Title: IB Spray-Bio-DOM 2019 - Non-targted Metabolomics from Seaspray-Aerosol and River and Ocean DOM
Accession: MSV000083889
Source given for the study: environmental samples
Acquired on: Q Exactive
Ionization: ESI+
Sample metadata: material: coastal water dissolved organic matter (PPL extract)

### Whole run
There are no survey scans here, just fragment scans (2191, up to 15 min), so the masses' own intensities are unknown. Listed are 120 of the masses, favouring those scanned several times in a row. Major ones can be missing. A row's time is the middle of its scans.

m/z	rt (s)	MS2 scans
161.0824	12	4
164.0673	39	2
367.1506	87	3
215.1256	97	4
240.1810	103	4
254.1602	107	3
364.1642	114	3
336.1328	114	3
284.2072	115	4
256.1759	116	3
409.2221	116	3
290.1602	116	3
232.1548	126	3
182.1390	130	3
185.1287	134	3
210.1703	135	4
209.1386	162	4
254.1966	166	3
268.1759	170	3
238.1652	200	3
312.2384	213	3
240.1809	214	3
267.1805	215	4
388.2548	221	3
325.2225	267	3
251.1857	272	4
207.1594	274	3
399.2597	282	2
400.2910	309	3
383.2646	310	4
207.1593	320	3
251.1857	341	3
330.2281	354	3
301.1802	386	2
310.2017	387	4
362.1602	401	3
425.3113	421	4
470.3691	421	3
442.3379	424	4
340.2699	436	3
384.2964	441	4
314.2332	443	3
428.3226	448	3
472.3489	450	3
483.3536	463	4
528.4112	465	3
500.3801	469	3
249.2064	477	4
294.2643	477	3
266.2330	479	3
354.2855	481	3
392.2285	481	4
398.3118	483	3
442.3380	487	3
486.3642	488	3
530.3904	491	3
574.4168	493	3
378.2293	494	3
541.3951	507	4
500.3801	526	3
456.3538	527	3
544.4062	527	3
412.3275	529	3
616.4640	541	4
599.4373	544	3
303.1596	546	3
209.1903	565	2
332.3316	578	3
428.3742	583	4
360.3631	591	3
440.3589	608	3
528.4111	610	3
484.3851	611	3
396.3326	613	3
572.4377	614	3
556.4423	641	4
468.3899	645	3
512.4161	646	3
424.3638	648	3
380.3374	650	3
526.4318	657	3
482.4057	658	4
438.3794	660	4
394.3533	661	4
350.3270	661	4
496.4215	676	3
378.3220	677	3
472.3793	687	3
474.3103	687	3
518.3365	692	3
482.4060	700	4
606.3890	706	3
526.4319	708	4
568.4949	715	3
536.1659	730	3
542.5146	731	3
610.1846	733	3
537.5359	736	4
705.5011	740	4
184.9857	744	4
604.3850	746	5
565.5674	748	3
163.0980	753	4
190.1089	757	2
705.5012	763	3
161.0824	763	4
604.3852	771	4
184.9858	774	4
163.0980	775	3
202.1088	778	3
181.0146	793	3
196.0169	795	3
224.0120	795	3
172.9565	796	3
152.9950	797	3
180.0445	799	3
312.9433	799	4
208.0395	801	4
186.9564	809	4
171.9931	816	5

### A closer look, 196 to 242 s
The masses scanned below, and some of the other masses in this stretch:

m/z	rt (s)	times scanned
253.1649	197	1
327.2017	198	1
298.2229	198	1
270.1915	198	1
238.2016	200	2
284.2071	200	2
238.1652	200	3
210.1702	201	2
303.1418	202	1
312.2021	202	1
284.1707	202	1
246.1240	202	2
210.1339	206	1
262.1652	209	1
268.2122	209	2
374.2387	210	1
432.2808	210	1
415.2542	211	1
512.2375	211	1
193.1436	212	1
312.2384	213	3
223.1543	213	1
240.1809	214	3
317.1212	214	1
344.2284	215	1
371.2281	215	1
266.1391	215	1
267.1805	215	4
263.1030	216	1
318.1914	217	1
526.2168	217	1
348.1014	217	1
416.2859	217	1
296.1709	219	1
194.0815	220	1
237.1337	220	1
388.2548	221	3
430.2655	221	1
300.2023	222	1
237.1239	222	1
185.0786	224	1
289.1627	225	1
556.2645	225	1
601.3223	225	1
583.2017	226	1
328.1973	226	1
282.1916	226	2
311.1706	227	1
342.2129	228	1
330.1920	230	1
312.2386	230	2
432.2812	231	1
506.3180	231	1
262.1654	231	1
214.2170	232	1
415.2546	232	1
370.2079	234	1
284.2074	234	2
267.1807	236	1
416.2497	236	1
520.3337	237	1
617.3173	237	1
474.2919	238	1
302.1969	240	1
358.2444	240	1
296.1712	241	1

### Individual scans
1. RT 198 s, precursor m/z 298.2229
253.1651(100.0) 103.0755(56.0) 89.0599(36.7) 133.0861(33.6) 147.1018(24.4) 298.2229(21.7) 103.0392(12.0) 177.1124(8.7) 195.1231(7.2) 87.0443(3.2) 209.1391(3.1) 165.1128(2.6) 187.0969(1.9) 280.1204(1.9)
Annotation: Neutral losses: C2H7N to 253.1651. Assigned ions: 253.1651 C11H25O6+, 103.0755 C5H11O2+, 89.0599 C4H9O2+. Ion formula probably C13H32NO6+. (p = 0.57)

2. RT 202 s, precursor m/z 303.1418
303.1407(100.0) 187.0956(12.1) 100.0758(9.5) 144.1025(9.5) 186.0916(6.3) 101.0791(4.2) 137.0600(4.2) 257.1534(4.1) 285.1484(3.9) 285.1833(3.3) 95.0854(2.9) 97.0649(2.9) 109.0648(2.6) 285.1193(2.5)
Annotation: Ion formula C12H24NaO7+; adduct and structure open. Another ion of the same compound would help confirm this.

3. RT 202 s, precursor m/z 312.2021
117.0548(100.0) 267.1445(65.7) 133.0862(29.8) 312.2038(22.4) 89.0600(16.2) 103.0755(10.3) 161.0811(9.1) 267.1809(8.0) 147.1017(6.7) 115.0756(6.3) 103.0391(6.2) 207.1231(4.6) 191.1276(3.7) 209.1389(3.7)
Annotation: Neutral losses: C2H7N to 267.1445. Fragments: 267.1445 C11H23O7+, 133.0862 C6H13O3+, 117.0548 C5H9O3+, 89.0600 C4H9O2+. Likely formula C13H26O7 ([M+NH4]+, ion C13H30NO7+). (p = 0.90).
Ranked candidates for C13H26O7 [M+NH4]+: CCOCCOCCOCCOCCOCC(=O)OC 0.08; CCOC(=O)CCOCCOCCOCCOCCO 0.07; not listed 0.85

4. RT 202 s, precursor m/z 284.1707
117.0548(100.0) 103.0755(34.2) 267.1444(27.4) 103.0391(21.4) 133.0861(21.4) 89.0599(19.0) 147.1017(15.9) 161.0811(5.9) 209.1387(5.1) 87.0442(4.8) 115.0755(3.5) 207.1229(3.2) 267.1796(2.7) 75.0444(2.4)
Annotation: Neutral losses: NH3 to 267.1444. Fragment formulas: 267.1444 C11H23O7+, 117.0548 C5H9O3+, 103.0755 C5H11O2+, 103.0391 C4H7O3+. Tentatively COC(=O)COCCOCCOCCOCCO (C11H22O7, [M+NH4]+). (p = 0.67).
Ranked candidates for C11H22O7 [M+NH4]+: COC(=O)COCCOCCOCCOCCO 0.67; not listed 0.33

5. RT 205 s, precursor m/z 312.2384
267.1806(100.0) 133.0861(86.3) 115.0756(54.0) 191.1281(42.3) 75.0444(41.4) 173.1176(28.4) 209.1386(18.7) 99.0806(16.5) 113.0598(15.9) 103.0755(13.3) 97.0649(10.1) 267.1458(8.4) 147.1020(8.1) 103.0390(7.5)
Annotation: Neutral losses: C2H7N to 267.1806. Peaks explained: 267.1806 C12H27O6+, 133.0861 C6H13O3+, 115.0756 C6H11O2+. Likely formula C14H30O6 ([M+NH4]+, ion C14H34NO6+). (p = 0.78)

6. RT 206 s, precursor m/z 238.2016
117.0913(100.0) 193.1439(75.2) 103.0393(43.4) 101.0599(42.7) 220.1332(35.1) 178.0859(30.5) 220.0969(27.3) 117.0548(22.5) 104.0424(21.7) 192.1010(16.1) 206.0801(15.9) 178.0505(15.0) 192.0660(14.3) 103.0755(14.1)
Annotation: Neutral losses: C2H7N to 193.1439. Ion formula probably C11H28NO4+. The call may need more than this one scan. (p = 0.67)

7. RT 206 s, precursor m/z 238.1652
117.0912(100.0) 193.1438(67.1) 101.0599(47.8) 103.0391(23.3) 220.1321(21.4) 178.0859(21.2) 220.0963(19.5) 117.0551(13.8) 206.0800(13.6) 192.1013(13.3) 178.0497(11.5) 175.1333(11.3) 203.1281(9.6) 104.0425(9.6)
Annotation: Neutral losses: CH3NO to 193.1438. Fragments: 193.1438 C9H21O4+, 117.0912 C6H13O2+. Ion formula probably C10H24NO5+. (p = 0.72)

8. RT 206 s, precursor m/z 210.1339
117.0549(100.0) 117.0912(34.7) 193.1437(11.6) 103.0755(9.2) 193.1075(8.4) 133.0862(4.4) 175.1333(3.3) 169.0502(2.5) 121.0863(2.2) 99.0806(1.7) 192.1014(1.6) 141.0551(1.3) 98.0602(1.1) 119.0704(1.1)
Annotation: Assigned product ions: 193.1075 C8H17O5+, 133.0862 C6H13O3+, 117.0912 C6H13O2+, 117.0549 C5H9O3+, 103.0755 C5H11O2+. Likely formula C8H16O5 ([M+NH4]+, ion C8H20NO5+). (p = 0.98)

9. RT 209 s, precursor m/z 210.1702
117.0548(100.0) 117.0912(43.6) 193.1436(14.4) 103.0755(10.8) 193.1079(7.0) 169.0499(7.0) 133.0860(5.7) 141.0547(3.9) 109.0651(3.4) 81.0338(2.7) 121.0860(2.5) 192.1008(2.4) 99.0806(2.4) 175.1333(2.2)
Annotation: Neutral losses: NH3 to 193.1436. Assigned product ions: 193.1436 C9H21O4+, 133.0860 C6H13O3+, 117.0912 C6H13O2+, 103.0755 C5H11O2+. Likely formula C9H20O4 ([M+NH4]+, ion C9H24NO4+). Some main peaks are unassigned, so the spectrum may be mixed.

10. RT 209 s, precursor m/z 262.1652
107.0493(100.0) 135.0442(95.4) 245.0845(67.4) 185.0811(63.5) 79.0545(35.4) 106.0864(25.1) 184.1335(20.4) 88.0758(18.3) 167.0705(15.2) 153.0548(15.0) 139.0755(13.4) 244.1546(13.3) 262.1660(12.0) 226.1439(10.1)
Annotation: Neutral losses: H2O to 244.1546, 2 H2O to 226.1439. Fragment formulas: 185.0811 C9H13O4+, 135.0442 C8H7O2+, 107.0493 C7H7O+, 79.0545 C6H7+. Ion formula probably C12H24NO5+. (p = 0.79)

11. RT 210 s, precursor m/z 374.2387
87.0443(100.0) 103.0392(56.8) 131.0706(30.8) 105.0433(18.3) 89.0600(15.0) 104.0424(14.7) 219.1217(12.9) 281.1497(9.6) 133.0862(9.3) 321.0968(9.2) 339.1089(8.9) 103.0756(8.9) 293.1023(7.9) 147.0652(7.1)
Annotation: Likely formula C15H32O9 ([M+NH4]+, ion C15H36NO9+). (p = 0.87). Likely class: Organooxygen compounds. A better scan would help confirm this.
Ranked candidates for C15H32O9 [M+NH4]+: OCCOCCOCCOCCOCCOCCOCC(O)CO 0.13; not listed 0.87

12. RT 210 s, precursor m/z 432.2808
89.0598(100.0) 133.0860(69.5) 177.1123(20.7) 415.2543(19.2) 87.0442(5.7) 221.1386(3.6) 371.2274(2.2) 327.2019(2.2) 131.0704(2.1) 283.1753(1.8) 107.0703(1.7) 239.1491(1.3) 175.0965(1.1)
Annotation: Neutral losses: NH3 to 415.2543. Assigned product ions: 133.0860 C6H13O3+, 89.0598 C4H9O2+. Likely Nonaethylene glycol, OCCOCCOCCOCCOCCOCCOCCOCCOCCO (C18H38O10, [M+NH4]+). (p = 0.72). Likely class: Organooxygen compounds.
Ranked candidates for C18H38O10 [M+NH4]+: Nonaethylene glycol, OCCOCCOCCOCCOCCOCCOCCOCCOCCO 0.72; not listed 0.28

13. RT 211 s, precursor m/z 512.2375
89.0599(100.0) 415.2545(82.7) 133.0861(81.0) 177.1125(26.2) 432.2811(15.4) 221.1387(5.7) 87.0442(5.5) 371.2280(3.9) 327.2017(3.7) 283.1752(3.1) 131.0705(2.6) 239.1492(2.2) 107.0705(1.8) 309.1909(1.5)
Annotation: Neutral losses: SO3 to 432.2811. Assigned product ions: 415.2545 C18H39O10+, 177.1125 C8H17O4+, 133.0861 C6H13O3+, 89.0599 C4H9O2+. Likely O=S(=O)(O)OCCOCCOCCOCCOCCOCCOCCOCCOCCO (C18H38O13S, [M+NH4]+). (p = 0.72). Likely class: Organic sulfuric acids and derivatives.
Ranked candidates for C18H38O13S [M+NH4]+: O=S(=O)(O)OCCOCCOCCOCCOCCOCCOCCOCCOCCO 0.72; not listed 0.28

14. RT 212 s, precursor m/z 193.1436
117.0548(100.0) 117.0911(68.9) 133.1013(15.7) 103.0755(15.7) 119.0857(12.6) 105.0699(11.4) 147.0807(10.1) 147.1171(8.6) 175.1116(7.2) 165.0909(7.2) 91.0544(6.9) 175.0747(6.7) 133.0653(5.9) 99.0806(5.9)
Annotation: Likely formula C9H20O4 ([M+H]+, ion C9H21O4+). Some main peaks are unassigned, so the spectrum may be mixed.

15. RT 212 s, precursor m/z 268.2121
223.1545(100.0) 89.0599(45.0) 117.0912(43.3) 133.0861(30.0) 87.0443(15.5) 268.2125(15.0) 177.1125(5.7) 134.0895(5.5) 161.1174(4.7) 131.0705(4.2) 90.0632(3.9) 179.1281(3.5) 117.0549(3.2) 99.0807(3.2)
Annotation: Neutral losses: C2H7N to 223.1545. Peaks explained: 223.1545 C10H23O5+, 133.0861 C6H13O3+, 117.0912 C6H13O2+, 89.0599 C4H9O2+. Likely formula C12H26O5 ([M+NH4]+, ion C12H30NO5+). (p = 0.88). Likely class: Organooxygen compounds.
Ranked candidates for C12H26O5 [M+NH4]+: 3,6,9,12,15-Pentaoxaheptadecane, CCOCCOCCOCCOCCOCC 0.10; not listed 0.90

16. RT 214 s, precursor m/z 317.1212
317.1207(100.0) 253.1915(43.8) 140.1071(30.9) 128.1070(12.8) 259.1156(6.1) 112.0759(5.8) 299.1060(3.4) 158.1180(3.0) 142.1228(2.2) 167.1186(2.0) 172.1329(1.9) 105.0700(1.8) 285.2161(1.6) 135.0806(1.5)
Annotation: Small ions: 158.1180 C8H16NO2+, 142.1228 C8H16NO+, 140.1071 C8H14NO+, 128.1070 C7H14NO+, 112.0759 C6H10NO+. Formula: undetermined. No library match.

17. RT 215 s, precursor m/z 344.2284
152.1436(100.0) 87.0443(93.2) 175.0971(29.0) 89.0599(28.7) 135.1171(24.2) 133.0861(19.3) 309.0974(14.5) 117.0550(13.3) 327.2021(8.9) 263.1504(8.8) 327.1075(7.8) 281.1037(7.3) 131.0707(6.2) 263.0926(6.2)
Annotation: Assigned ions: 175.0971 C8H15O4+, 152.1436 C10H18N+, 135.1171 C10H15+, 133.0861 C6H13O3+, 89.0599 C4H9O2+, 87.0443 C4H7O2+. Ion formula probably C14H34NO8+. (p = 0.90) Likely class: Organooxygen compounds.

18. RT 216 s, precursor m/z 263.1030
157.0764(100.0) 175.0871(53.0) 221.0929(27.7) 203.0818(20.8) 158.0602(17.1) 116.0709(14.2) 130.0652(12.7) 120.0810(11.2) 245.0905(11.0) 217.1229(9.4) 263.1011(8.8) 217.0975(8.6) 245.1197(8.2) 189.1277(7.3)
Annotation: Likely formula C13H14N2O4 ([M+H]+, ion C13H15N2O4+). (p = 0.96). Likely class: Indoles and derivatives.
Ranked candidates for C13H14N2O4 [M+H]+: CC(=O)N1C(C(=O)O)CC2(O)c3ccccc3NC12 0.40; 2-acetamido-3-(2-oxo-1,3-dihydroindol-3-yl)propanoic acid, CC(=O)NC(CC1C(=O)Nc2ccccc21)C(=O)O 0.16; not listed 0.44

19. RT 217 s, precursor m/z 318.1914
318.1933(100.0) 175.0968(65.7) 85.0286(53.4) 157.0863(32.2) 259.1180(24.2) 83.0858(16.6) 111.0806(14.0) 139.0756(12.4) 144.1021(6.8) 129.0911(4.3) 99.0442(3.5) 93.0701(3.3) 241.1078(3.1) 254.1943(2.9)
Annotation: [M+H]+ of CAR 8:1;O2, C15H27NO6 (rule-based lipid annotation). The places of the oxygens and of any double bond are not determined.

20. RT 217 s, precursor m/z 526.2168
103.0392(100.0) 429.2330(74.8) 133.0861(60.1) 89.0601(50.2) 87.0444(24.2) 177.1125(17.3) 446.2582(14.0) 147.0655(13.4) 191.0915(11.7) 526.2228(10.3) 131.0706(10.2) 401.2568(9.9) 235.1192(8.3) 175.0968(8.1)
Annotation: Small ions: 147.0655 C6H11O4+, 133.0861 C6H13O3+, 103.0392 C4H7O3+, 89.0601 C4H9O2+, 87.0444 C4H7O2+. Commonly read as 133.0861 (polyethylene glycol unit), 89.0601 (polyethylene glycol unit), though other structures fit. Formula: undetermined. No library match.

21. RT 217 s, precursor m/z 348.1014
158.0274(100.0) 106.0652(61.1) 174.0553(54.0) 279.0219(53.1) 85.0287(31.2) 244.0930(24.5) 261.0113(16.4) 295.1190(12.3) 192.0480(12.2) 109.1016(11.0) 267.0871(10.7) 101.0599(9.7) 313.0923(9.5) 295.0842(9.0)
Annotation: Peaks explained: 158.0274 C6H8NO2S+, 106.0652 C7H8N+. Likely formula C16H17N3O4S ([M+H]+, ion C16H18N3O4S+). (p = 0.97)

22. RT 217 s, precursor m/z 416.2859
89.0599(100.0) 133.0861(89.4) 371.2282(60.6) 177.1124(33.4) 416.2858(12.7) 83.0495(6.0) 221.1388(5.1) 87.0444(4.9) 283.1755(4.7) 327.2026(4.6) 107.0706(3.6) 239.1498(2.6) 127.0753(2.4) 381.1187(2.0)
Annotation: Neutral losses: C2H7N to 371.2282. Peaks explained: 371.2282 C16H35O9+, 221.1388 C10H21O5+, 177.1124 C8H17O4+, 133.0861 C6H13O3+, 89.0599 C4H9O2+, 83.0495 C5H7O+. Likely formula C18H38O9 ([M+NH4]+, ion C18H42NO9+). (p = 0.83). Likely class: Organooxygen compounds.
Ranked candidates for C18H38O9 [M+NH4]+: 3,6,9,12,15,18,21,24-octaoxahexacosan-1-ol, CCOCCOCCOCCOCCOCCOCCOCCOCCO 0.41; not listed 0.59

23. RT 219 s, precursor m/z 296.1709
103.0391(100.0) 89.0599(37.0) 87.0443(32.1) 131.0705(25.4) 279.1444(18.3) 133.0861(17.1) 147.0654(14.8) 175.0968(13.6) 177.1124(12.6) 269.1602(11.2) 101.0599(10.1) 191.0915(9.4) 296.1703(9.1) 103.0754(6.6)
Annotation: Neutral losses: NH3 to 279.1444, HCN to 269.1602. Fragments: 103.0391 C4H7O3+, 89.0599 C4H9O2+. Tentatively 1,4,7,10,13,16-hexaoxacyclooctadecan-2-one, O=C1COCCOCCOCCOCCOCCO1 (C12H22O7, [M+NH4]+). (p = 0.66).
Ranked candidates for C12H22O7 [M+NH4]+: 1,4,7,10,13,16-hexaoxacyclooctadecan-2-one, O=C1COCCOCCOCCOCCOCCO1 0.66; not listed 0.34

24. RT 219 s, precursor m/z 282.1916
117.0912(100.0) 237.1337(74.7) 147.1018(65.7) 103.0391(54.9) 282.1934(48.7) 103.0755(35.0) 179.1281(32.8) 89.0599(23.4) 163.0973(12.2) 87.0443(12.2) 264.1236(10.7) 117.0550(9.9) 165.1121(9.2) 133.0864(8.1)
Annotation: Neutral losses: C2H7N to 237.1337. Assigned product ions: 237.1337 C10H21O6+, 147.1018 C7H15O3+, 117.0912 C6H13O2+, 103.0391 C4H7O3+. Likely formula C12H24O6 ([M+NH4]+, ion C12H28NO6+). (p = 0.77)

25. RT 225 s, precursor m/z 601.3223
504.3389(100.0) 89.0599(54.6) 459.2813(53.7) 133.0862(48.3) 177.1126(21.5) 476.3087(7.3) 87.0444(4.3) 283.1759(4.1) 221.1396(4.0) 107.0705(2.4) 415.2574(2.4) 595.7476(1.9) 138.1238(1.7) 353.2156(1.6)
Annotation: Ion formula probably C30H49O12+. The call may need more than this one scan. (p = 0.71).
Ranked candidates for C30H48O12 [M+H]+: (AA-BD)3 cyclic, O=C1CCCCC(=O)OCCCCOC(=O)CCCCC(=O)OCCCCOC(=O)CCCCC(=O)OCCCCO1 0.51; not listed 0.49

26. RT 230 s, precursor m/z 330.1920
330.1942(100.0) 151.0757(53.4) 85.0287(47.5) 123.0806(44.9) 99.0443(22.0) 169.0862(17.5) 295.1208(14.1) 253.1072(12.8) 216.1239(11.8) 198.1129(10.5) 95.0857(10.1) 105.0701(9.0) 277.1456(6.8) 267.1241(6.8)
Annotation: Assigned ions: 151.0757 C9H11O2+, 85.0287 C4H5O2+. Lipid: CAR 9:2;O2 (C16H27NO6, [M+H]+). Only the carbons, unsaturation and extra oxygens of the chain are known.

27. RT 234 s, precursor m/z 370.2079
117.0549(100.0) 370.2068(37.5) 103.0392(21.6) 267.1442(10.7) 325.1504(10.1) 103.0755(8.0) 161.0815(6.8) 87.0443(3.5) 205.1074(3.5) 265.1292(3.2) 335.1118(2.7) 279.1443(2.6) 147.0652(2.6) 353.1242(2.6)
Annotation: Fragment formulas: 325.1504 C13H25O9+, 267.1442 C11H23O7+, 117.0549 C5H9O3+, 103.0392 C4H7O3+. Likely formula C15H28O9 ([M+NH4]+, ion C15H32NO9+). (p = 0.93). Likely class: Carboxylic acids and derivatives.
Ranked candidates for C15H28O9 [M+NH4]+: COC(=O)CCOCCOCCOCCOCCOCC(=O)OC 0.18; COC(=O)CCOCCOCCOCCOCCOCCC(=O)O 0.13; CCOC(=O)COCCOCCOCCOCCOCC(=O)OC (in silico) 0.09; not listed 0.60

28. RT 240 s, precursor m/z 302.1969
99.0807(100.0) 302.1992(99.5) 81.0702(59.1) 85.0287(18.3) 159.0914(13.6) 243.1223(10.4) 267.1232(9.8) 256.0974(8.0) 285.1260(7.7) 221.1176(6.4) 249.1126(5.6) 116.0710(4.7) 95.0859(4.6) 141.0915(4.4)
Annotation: Neutral losses: C3H9N to 243.1223. Small ions: 99.0807 C6H11O+, 85.0287 C4H5O2+, 81.0702 C6H9+. Ranked ion formulas (unconfirmed): C15H28NO5+, score 0.36. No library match.

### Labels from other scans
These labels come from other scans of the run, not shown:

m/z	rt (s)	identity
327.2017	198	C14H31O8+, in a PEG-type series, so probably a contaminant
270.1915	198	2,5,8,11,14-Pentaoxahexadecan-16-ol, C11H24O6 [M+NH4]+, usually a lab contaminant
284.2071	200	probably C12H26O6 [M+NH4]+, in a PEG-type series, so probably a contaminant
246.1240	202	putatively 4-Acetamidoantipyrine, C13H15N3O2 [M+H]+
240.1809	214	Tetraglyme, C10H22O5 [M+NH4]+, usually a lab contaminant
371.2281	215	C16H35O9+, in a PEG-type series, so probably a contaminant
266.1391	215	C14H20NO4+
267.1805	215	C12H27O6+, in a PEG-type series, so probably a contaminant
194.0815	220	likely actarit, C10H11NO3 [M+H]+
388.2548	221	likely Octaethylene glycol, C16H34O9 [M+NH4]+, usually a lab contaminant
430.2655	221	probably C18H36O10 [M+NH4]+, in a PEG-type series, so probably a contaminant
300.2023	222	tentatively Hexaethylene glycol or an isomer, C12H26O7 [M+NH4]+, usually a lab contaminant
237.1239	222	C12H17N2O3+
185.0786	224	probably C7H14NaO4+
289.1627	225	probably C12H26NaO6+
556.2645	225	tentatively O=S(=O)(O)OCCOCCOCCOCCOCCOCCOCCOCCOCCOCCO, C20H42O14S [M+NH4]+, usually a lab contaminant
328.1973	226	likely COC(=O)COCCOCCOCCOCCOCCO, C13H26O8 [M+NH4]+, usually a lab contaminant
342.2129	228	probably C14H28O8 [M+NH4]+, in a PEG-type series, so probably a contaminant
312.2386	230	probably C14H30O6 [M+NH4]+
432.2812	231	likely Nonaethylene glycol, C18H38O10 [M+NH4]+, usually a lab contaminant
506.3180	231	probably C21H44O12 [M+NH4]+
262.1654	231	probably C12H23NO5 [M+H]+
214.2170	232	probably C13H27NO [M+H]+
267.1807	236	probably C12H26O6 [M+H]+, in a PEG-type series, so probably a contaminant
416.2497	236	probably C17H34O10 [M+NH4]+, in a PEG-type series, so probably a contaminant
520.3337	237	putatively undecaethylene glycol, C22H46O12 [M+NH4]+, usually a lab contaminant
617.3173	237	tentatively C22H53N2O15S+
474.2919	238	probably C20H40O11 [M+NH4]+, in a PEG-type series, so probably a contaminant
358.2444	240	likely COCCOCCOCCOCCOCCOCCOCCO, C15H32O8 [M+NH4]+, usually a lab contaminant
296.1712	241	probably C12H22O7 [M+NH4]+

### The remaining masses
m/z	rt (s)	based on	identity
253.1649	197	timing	probably [M+H]+ of the molecule that gives 270.1915 (2,5,8,11,14-Pentaoxahexadecan-16-ol), usually a lab contaminant
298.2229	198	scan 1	tentatively C13H32NO6+
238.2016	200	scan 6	tentatively C11H28NO4+
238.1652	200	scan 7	tentatively C10H24NO5+
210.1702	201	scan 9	probably C9H20O4 [M+NH4]+ (the spectrum may be mixed)
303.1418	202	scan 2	probably C12H24NaO7+
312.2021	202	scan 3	probably C13H26O7 [M+NH4]+, in a PEG-type series, so probably a contaminant
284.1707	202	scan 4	tentatively COC(=O)COCCOCCOCCOCCO, C11H22O7 [M+NH4]+, usually a lab contaminant
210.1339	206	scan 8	probably C8H16O5 [M+NH4]+
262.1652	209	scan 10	tentatively C12H24NO5+
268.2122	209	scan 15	probably C12H26O5 [M+NH4]+
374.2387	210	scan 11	probably C15H32O9 [M+NH4]+
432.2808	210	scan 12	likely Nonaethylene glycol, C18H38O10 [M+NH4]+, usually a lab contaminant
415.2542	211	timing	probably [M+H]+ of the molecule that gives 432.2808 (likely Nonaethylene glycol), usually a lab contaminant
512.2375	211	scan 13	likely O=S(=O)(O)OCCOCCOCCOCCOCCOCCOCCOCCOCCO, C18H38O13S [M+NH4]+, usually a lab contaminant
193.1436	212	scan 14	probably C9H20O4 [M+H]+ (the spectrum may be mixed)
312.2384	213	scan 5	probably C14H30O6 [M+NH4]+
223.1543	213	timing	probably [M+H]+ of the molecule that gives 240.1809 (Tetraglyme), usually a lab contaminant
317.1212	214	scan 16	unknown
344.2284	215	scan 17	tentatively C14H34NO8+, in a PEG-type series, so probably a contaminant
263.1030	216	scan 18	probably C13H14N2O4 [M+H]+
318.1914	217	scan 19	CAR 8:1;O2, C15H27NO6 [M+H]+
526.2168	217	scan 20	unknown
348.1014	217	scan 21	probably C16H17N3O4S [M+H]+
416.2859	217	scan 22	probably C18H38O9 [M+NH4]+, in a PEG-type series, so probably a contaminant
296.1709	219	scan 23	tentatively 1,4,7,10,13,16-hexaoxacyclooctadecan-2-one, C12H22O7 [M+NH4]+, usually a lab contaminant
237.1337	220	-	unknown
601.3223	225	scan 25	tentatively C30H49O12+
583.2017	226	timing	probably [M+2Na-H]+ of the molecule that gives 556.2645 (tentatively O=S(=O)(O)OCCOCCOCCOCCOCCOCCOCCOCCOCCOCCO), usually a lab contaminant
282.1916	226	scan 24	probably C12H24O6 [M+NH4]+
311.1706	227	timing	probably [M+H]+ of the molecule that gives 328.1973 (likely COC(=O)COCCOCCOCCOCCOCCO), usually a lab contaminant
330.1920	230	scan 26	CAR 9:2;O2, C16H27NO6 [M+H]+
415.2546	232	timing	probably [M+H]+ of the molecule that gives 432.2812 (likely Nonaethylene glycol), usually a lab contaminant
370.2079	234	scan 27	probably C15H28O9 [M+NH4]+, in a PEG-type series, so probably a contaminant
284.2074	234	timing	probably [M+NH4]+ of the molecule that gives 267.1807 (C12H26O6), in a PEG-type series, so probably a contaminant
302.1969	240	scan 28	unknown

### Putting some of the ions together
- At 198 s, 2 masses probably come from one molecule, 2,5,8,11,14-Pentaoxahexadecan-16-ol (C11H24O6), usually a lab contaminant: 270.1915 [M+NH4]+ and 253.1649 [M+H]+.
- At 210 s, 2 masses probably come from one molecule, likely Nonaethylene glycol (C18H38O10), usually a lab contaminant: 432.2808 [M+NH4]+ and 415.2542 [M+H]+.
- At 214 s, 2 masses probably come from one molecule, Tetraglyme (C10H22O5), usually a lab contaminant: 240.1809 [M+NH4]+ and 223.1543 [M+H]+.
- At 225 s, 2 masses probably come from one molecule, tentatively O=S(=O)(O)OCCOCCOCCOCCOCCOCCOCCOCCOCCOCCO (C20H42O14S), usually a lab contaminant: 556.2645 [M+NH4]+ and 583.2017 [M+2Na-H]+.
- At 226 s, 2 masses probably come from one molecule, likely COC(=O)COCCOCCOCCOCCOCCO (C13H26O8), usually a lab contaminant: 328.1973 [M+NH4]+ and 311.1706 [M+H]+.
- At 231 s, 2 masses probably come from one molecule, likely Nonaethylene glycol (C18H38O10), usually a lab contaminant: 432.2812 [M+NH4]+ and 415.2546 [M+H]+.
- At 236 s, 2 masses probably come from one molecule, C12H26O6, in a PEG-type series, so probably a contaminant: 267.1807 [M+H]+ and 284.2074 [M+NH4]+.